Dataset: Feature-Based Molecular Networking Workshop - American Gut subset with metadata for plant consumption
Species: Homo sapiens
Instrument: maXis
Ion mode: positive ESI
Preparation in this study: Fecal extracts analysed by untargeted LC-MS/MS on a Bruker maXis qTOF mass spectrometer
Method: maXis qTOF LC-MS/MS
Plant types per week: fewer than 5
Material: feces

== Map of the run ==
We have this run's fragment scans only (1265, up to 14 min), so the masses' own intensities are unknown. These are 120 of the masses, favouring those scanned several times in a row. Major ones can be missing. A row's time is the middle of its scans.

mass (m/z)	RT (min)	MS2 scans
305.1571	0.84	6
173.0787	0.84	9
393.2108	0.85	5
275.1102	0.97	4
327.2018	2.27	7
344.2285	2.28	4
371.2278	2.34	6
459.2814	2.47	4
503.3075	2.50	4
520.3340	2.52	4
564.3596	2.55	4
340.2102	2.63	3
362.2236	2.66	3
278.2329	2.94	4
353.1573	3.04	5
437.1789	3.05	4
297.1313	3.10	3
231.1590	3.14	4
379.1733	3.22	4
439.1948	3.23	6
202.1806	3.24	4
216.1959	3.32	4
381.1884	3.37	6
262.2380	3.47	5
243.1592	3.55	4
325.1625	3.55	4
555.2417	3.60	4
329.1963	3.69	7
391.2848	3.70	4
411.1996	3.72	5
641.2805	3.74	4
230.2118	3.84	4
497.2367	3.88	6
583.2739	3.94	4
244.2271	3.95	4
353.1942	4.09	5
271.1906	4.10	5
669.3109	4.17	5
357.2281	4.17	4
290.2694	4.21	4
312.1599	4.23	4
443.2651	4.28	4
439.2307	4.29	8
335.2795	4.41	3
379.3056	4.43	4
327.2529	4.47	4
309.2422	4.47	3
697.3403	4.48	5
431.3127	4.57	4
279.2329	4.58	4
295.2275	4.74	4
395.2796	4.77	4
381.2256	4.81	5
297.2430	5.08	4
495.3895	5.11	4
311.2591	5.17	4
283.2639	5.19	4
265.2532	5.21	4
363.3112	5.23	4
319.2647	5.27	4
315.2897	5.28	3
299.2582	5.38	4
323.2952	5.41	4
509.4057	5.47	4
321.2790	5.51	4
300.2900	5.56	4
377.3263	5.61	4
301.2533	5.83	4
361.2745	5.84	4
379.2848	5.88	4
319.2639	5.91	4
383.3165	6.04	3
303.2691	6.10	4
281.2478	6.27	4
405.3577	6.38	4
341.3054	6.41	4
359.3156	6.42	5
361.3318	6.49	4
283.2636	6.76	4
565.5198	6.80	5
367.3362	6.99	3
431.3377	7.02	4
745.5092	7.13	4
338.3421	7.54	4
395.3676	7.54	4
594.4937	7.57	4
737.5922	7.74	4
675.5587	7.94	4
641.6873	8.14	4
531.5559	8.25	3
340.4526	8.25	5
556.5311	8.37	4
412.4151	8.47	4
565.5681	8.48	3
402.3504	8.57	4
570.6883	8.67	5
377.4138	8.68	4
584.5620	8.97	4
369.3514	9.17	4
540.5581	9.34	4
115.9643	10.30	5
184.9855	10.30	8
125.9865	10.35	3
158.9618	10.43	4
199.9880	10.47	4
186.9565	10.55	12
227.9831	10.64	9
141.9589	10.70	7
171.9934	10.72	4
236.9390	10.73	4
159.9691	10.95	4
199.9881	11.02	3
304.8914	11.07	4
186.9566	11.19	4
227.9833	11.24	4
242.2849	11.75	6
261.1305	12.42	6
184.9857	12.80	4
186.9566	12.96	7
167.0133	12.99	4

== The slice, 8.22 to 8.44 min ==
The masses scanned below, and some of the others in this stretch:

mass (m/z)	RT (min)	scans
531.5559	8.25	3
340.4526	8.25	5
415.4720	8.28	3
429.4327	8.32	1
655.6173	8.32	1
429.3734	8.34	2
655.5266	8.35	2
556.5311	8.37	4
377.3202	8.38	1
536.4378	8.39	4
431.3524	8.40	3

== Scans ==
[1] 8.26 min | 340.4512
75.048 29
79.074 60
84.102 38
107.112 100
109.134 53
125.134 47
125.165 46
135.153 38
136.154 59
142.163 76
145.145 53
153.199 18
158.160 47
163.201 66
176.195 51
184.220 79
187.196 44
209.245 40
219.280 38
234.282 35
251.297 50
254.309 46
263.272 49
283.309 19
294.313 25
By mass alone: 125.134 C9H17+. Formula: undetermined. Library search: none.

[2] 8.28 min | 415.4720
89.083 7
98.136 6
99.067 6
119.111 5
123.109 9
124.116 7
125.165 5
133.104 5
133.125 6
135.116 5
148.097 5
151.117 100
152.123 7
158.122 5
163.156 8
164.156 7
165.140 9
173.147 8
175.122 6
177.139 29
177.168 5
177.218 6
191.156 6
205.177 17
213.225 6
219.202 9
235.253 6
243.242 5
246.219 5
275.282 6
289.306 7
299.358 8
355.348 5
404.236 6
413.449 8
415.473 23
By mass alone: 165.140 C10H17N2+, 163.156 C6H19N4O+. Formula: undetermined. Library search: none.

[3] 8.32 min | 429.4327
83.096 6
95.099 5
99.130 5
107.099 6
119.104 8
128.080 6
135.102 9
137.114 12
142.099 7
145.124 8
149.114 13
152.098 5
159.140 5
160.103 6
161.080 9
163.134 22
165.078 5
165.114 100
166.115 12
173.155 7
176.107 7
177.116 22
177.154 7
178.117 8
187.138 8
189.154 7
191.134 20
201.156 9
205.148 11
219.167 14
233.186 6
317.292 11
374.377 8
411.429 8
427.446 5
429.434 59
By mass alone: 173.155 C10H21O2+, 145.124 C8H17O2+, 135.102 C6H15O3+. Formula: undetermined. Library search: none.

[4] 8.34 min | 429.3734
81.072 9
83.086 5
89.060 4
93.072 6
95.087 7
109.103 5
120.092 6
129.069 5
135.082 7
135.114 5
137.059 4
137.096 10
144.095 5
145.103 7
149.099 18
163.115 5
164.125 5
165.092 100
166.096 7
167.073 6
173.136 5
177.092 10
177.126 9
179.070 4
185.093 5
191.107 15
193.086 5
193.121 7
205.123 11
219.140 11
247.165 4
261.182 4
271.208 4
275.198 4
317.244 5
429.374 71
Composition C29H49O2+; not identified further. (p = 0.98).
Peaks: 429.374: C29H49O2+ (precursor); 205.123: C13H17O2+; 191.107: C12H15O2+; 177.092: C11H13O2+; 165.092: C10H13O2+; 137.096: C9H13O+; 137.059: C8H9O2+; 135.082: C9H11O+; 129.069: C10H9+; 95.087: C7H11+; 83.086: C6H11+

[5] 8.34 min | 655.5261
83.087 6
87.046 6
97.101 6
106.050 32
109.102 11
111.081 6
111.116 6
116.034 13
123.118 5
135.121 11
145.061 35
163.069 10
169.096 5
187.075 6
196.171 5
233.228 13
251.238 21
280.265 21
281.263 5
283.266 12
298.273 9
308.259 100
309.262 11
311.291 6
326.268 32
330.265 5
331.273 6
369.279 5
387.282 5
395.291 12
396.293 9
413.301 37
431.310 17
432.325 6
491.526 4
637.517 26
Ion C37H71N2O7+, likely [M+H]+ of C37H70N2O7; structure open. (p = 0.95). Likely class: Carboxylic acids and derivatives.
Peaks: 637.517: C37H69N2O6+ loss of H2O; 431.310: C22H43N2O6+; 413.301: C22H41N2O5+; 395.291: C22H39N2O4+; 331.273: C21H35N2O+; 330.265: C18H36NO4+; 326.268: C19H36NO3+; 308.259: C19H34NO2+; 298.273: C18H36NO2+; 283.266: C18H35O2+; 280.265: C18H34NO+; 251.238: C17H31O+; 233.228: C17H29+; 196.171: C12H22NO+; 187.075: C12H11O2+; 145.061: C5H9N2O3+; 123.118: C9H15+; 116.034: C4H6NO3+; 111.081: C7H11O+; 109.102: C8H13+; 106.050: C3H8NO3+; 97.101: C7H13+; 83.087: C6H11+
Chance of each structure for C37H70N2O7 [M+H]+: 0.49 CC(C)CCCCCCCCCCCC(=O)OC(CCCCCCCCCCCC(C)C)CC(=O)NCC(=O)NC(CO)C(=O)O; 0.05 NAGlySer 15:0/17:0, CCCCCCCCCCCCCCC(=O)OC(CCCCCCCC)CCCCCCCC(=O)NCC(=O)NC(CO)C(=O)O; 0.46 not listed

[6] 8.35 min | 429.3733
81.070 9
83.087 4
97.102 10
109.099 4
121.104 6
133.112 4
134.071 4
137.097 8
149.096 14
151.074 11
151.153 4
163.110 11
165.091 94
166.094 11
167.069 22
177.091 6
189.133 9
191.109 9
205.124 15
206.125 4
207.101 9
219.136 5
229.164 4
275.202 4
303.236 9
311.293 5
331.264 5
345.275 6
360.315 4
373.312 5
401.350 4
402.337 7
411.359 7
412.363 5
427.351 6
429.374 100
Composition C29H49O2+; not identified further. (p = 0.99).
Peaks: 429.374: C29H49O2+ (precursor); 373.312: C25H41O2+ loss of C4H8; 331.264: C22H35O2+ loss of C7H14; 275.202: C18H27O2+ loss of C11H22; 205.124: C13H17O2+; 177.091: C11H13O2+; 165.091: C10H13O2+; 149.096: C10H13O+; 137.097: C9H13O+; 97.102: C7H13+; 81.070: C6H9+

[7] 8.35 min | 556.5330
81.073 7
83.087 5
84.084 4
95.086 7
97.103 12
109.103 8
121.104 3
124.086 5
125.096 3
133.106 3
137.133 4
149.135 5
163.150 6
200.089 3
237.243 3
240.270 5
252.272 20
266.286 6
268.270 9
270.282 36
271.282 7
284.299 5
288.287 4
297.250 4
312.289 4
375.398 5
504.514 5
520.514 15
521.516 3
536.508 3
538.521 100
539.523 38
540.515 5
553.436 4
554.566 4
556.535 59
Ion C34H70NO4+, likely [M+H]+ of C34H69NO4; structure open. (p = 0.92). Likely class: Sphingolipids. This scan alone may not settle the call.
Peaks: 556.535: C34H70NO4+ (precursor); 538.521: C34H68NO3+ loss of H2O; 520.514: C34H66NO2+ loss of 2 H2O; 266.286: C18H36N+; 240.270: C16H34N+; 163.150: C12H19+; 95.086: C7H11+; 83.087: C6H11+

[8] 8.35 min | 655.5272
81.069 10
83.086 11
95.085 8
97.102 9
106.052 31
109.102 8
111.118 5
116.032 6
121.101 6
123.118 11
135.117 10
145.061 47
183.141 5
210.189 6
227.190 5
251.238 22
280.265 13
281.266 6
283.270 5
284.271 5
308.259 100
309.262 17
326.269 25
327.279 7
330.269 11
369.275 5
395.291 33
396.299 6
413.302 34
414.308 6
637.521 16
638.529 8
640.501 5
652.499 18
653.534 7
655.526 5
Ion C37H71N2O7+, likely [M+H]+ of C37H70N2O7; structure open. (p = 0.97). Likely class: Carboxylic acids and derivatives.
Peaks: 655.526: C37H71N2O7+ (precursor); 637.521: C37H69N2O6+ loss of H2O; 413.302: C22H41N2O5+; 395.291: C22H39N2O4+; 369.275: C20H37N2O4+; 330.269: C21H34N2O+•; 327.279: C22H35N2+; 326.269: C19H36NO3+; 308.259: C19H34NO2+; 280.265: C18H34NO+; 251.238: C17H31O+; 145.061: C5H9N2O3+; 135.117: C10H15+; 121.101: C9H13+; 111.118: C8H15+; 109.102: C8H13+; 106.052: C6H6N2+•; 97.102: C7H13+; 95.085: C7H11+; 83.086: C6H11+; 81.069: C6H9+

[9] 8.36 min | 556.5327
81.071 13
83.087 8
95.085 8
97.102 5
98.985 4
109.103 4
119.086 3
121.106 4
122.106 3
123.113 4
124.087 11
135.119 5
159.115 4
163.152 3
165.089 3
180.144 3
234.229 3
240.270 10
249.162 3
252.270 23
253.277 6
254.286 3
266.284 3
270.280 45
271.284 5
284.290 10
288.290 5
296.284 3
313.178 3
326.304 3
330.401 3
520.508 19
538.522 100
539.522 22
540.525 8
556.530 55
Ion C34H70NO4+, likely [M+H]+ of C34H69NO4; structure open. (p = 0.94). Likely class: Sphingolipids.
Peaks: 556.530: C34H70NO4+ (precursor); 538.522: C34H68NO3+ loss of H2O; 520.508: C34H66NO2+ loss of 2 H2O; 288.290: C17H38NO2+; 270.280: C17H36NO+; 252.270: C17H34N+; 240.270: C16H34N+; 97.102: C7H13+; 95.085: C7H11+; 83.087: C6H11+; 81.071: C6H9+

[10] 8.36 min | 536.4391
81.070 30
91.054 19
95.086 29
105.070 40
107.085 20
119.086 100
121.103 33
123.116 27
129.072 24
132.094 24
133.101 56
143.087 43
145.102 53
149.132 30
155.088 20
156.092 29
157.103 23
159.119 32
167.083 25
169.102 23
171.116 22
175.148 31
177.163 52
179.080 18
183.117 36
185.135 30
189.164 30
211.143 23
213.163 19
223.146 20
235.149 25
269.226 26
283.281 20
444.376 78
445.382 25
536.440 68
By mass alone: 169.102 C13H13+, 145.102 C11H13+, 143.087 C11H11+, 133.101 C10H13+, 121.103 C9H13+, 119.086 C9H11+, 105.070 C8H9+, 95.086 C7H11+, 91.054 C7H7+, 81.070 C6H9+. Commonly read as 91.054 (benzyl or tropylium), though other structures fit. Formula: undetermined. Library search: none.

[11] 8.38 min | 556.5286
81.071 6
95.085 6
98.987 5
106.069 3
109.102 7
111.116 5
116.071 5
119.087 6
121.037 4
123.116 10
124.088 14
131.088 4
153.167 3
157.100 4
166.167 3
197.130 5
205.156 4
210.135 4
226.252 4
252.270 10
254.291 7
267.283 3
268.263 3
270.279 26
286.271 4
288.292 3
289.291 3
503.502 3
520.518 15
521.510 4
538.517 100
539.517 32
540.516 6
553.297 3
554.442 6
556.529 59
Best ion formula, uncertain: C34H70NO4+. (p = 0.61).
Peaks: 556.529: C34H70NO4+ (precursor); 538.517: C34H68NO3+ loss of H2O; 270.279: C17H36NO+; 252.270: C17H34N+; 226.252: C15H32N+; 119.087: C9H11+; 116.071: C5H10NO2+; 111.116: C8H15+; 109.102: C8H13+; 95.085: C7H11+

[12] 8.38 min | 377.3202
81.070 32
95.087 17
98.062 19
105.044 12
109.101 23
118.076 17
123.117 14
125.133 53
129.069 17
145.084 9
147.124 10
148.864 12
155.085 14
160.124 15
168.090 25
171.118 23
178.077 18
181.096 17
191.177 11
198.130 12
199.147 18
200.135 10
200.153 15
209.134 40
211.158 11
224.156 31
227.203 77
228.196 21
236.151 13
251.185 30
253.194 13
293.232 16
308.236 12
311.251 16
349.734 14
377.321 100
By mass alone: 171.118 C13H15+, 147.124 C5H15N4O+, 125.133 C9H17+, 123.117 C9H15+, 95.087 C7H11+, 81.070 C6H9+. Formula: undetermined. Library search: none.

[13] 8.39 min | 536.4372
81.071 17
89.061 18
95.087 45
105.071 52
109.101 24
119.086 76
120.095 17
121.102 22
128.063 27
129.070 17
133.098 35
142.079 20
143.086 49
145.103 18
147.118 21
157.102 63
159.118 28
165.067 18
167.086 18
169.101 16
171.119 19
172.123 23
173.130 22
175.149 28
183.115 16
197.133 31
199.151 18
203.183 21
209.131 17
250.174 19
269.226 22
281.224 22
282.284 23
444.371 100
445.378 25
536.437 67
By mass alone: 159.118 C12H15+, 157.102 C12H13+, 147.118 C11H15+, 143.086 C11H11+, 129.070 C10H9+, 121.102 C9H13+, 119.086 C9H11+, 105.071 C8H9+, 95.087 C7H11+, 89.061 C4H9O2+. Commonly read as 89.061 (polyethylene glycol unit), though other structures fit. Formula: undetermined. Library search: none.

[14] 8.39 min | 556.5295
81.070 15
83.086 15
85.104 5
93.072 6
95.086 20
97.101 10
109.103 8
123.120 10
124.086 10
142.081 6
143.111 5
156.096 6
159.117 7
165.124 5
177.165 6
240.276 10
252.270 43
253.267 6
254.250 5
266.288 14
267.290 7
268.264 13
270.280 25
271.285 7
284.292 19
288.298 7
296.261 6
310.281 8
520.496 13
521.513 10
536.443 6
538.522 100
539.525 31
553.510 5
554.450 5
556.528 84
Ion C34H70NO4+, likely [M+H]+ of C34H69NO4; structure open. (p = 0.99). Likely class: Sphingolipids.
Peaks: 556.528: C34H70NO4+ (precursor); 538.522: C34H68NO3+ loss of H2O; 296.261: C18H34NO2+; 270.280: C17H36NO+; 268.264: C17H34NO+; 254.250: C16H32NO+; 252.270: C17H34N+; 177.165: C13H21+; 159.117: C12H15+; 97.101: C7H13+; 95.086: C7H11+; 83.086: C6H11+; 81.070: C6H9+

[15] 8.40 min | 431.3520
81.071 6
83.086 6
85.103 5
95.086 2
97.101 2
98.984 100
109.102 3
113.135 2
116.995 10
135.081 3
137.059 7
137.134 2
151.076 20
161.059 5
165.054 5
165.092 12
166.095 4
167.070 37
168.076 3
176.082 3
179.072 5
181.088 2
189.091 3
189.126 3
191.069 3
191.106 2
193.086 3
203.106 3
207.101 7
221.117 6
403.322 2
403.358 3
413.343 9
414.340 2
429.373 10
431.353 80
By mass alone: 85.103 C6H13+, 83.086 C6H11+, 81.071 C6H9+. Formula: undetermined. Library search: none.

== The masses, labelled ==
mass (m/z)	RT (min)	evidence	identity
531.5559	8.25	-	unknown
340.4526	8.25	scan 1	unknown
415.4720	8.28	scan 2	unknown
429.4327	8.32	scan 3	unknown
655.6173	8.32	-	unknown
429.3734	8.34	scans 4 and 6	C29H49O2+
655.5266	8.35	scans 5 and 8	probably C37H70N2O7 [M+H]+
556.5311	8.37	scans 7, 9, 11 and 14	probably C34H69NO4 [M+H]+
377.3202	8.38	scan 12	unknown
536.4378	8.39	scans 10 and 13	unknown
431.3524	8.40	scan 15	unknown